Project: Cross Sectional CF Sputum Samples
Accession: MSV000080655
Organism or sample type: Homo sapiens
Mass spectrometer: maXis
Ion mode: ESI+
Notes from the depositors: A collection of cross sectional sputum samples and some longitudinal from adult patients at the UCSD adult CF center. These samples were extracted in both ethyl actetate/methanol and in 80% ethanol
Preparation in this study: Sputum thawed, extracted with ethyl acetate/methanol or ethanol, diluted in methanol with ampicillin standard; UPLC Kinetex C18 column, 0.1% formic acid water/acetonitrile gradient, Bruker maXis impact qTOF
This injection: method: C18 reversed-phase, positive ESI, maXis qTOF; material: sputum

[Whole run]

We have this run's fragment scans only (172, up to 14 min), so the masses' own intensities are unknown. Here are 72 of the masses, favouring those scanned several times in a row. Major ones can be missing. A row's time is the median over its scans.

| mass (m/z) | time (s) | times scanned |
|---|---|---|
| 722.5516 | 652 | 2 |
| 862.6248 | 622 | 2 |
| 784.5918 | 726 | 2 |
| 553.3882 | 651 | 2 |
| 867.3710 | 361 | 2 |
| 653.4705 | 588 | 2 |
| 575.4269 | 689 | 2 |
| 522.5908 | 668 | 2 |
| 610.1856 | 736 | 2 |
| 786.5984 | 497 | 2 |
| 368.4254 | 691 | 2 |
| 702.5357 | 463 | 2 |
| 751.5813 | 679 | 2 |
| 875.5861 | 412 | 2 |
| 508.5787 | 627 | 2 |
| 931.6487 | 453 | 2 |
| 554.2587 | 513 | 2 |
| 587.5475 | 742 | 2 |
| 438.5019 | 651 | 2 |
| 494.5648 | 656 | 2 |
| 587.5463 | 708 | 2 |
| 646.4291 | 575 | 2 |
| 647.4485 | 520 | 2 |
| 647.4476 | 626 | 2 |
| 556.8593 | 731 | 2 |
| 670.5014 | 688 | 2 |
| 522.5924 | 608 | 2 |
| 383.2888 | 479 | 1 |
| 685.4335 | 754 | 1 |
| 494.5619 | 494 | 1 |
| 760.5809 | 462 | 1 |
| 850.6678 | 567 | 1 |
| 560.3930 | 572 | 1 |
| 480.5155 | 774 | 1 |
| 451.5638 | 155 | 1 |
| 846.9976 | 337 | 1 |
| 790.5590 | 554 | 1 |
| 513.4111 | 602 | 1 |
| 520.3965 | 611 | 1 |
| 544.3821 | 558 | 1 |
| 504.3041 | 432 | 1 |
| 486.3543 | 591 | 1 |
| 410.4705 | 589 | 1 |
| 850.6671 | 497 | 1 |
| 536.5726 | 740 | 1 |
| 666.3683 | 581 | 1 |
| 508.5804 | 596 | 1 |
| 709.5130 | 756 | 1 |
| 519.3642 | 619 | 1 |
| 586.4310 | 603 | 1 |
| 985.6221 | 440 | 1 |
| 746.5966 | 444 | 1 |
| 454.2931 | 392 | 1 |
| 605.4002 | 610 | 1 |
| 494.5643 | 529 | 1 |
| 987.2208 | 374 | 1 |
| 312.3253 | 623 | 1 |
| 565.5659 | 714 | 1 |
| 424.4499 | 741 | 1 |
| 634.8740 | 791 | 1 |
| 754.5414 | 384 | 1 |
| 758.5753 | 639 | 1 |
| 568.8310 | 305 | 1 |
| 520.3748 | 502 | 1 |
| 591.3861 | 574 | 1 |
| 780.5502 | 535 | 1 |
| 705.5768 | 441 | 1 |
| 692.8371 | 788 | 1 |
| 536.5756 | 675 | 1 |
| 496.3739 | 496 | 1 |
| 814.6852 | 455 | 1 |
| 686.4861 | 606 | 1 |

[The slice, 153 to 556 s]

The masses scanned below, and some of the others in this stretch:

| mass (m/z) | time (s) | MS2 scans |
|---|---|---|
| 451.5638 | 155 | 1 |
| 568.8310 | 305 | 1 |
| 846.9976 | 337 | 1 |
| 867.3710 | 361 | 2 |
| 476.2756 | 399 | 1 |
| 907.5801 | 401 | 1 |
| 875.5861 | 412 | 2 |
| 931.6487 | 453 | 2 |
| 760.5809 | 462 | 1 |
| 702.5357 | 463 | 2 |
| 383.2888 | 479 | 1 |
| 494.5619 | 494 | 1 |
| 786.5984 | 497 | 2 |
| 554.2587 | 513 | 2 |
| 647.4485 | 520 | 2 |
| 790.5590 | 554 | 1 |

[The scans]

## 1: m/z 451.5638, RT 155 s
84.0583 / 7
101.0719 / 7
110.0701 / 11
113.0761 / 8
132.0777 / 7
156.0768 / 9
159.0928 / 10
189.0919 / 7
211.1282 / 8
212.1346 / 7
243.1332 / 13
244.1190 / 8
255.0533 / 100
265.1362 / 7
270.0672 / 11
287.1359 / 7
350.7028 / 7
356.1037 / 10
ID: Low-mass fragments fit 101.0719 C4H9N2O+. No confident formula. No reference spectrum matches.

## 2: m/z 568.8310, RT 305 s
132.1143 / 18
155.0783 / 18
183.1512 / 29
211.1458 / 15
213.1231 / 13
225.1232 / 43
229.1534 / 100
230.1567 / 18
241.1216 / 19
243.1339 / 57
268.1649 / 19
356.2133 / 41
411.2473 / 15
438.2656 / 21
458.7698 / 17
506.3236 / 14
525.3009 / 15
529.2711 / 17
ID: No confident formula. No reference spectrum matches.

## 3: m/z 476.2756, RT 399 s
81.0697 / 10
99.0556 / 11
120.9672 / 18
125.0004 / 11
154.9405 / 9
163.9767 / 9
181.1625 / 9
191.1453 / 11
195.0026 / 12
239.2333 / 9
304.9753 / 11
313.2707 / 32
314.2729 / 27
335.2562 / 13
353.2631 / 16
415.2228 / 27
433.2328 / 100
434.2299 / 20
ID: Mass differences fit C3H6 to 434.2299, C2H8NO4P to 335.2562. Assigned ions: 434.2299 C18H38NNaO7P+, 433.2328 C19H39NaO7P+, 415.2228 C19H37NaO6P+, 335.2562 C19H36NaO3+. Likely the lipid LPE 16:0 (C21H44NO7P, [M+Na]+). (p = 0.82)

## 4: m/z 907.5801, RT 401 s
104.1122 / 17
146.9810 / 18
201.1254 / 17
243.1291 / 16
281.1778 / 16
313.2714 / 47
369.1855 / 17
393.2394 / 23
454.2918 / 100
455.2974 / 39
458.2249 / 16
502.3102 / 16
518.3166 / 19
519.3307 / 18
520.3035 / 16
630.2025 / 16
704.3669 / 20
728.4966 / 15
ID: Elutes with scan 3, and together they fit one molecule, C21H44NO7P, as [M+Na]+ there and [2M+H]+ here. So this ion is probably C42H89N2O14P2+.

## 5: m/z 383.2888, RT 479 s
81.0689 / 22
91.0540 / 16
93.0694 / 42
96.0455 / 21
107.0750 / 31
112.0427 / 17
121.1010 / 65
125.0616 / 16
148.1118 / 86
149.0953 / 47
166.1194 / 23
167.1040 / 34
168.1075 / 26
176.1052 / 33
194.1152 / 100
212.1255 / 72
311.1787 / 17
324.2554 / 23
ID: Peaks explained: 148.1118 C10H14N+, 121.1010 C9H13+. Ion formula C21H39N2O4+; adduct and structure open.

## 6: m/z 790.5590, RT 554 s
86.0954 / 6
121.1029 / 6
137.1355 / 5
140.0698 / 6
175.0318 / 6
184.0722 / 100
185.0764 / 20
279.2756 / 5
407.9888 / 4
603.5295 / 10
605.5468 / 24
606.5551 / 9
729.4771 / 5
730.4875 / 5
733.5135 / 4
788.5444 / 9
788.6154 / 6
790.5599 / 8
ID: Fragment formulas: 606.5551 C35H77NO4P+, 605.5468 C39H73O4+, 184.0722 C5H15NO4P+, 140.0698 C7H10NO2+, 86.0954 C5H12N+. Ion C42H81NO10P+, likely [M+H]+ of C42H80NO10P; structure open. (p = 0.76) Class: Glycerophospholipids.

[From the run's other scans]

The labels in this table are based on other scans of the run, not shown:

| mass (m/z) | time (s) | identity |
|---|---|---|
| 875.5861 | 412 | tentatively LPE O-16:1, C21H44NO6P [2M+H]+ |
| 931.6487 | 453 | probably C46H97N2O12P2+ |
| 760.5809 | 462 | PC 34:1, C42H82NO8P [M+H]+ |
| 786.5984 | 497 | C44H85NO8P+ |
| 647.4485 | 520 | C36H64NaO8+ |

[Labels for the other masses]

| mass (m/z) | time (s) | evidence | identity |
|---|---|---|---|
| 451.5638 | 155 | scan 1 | unlabelled |
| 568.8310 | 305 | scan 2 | unlabelled |
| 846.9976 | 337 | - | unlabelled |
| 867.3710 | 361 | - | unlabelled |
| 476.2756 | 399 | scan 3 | likely LPE 16:0, C21H44NO7P [M+Na]+ |
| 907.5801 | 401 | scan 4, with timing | probably [2M+H]+ of the molecule that gives 476.2756 (likely LPE 16:0) |
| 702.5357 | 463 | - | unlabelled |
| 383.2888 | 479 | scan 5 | probably C21H39N2O4+ |
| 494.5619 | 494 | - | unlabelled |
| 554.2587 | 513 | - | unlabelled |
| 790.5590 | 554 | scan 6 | probably C42H80NO10P [M+H]+ |

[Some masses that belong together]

- At 399 s, 2 masses probably come from one molecule, likely LPE 16:0 (C21H44NO7P): 476.2756 [M+Na]+ and 907.5801 [2M+H]+.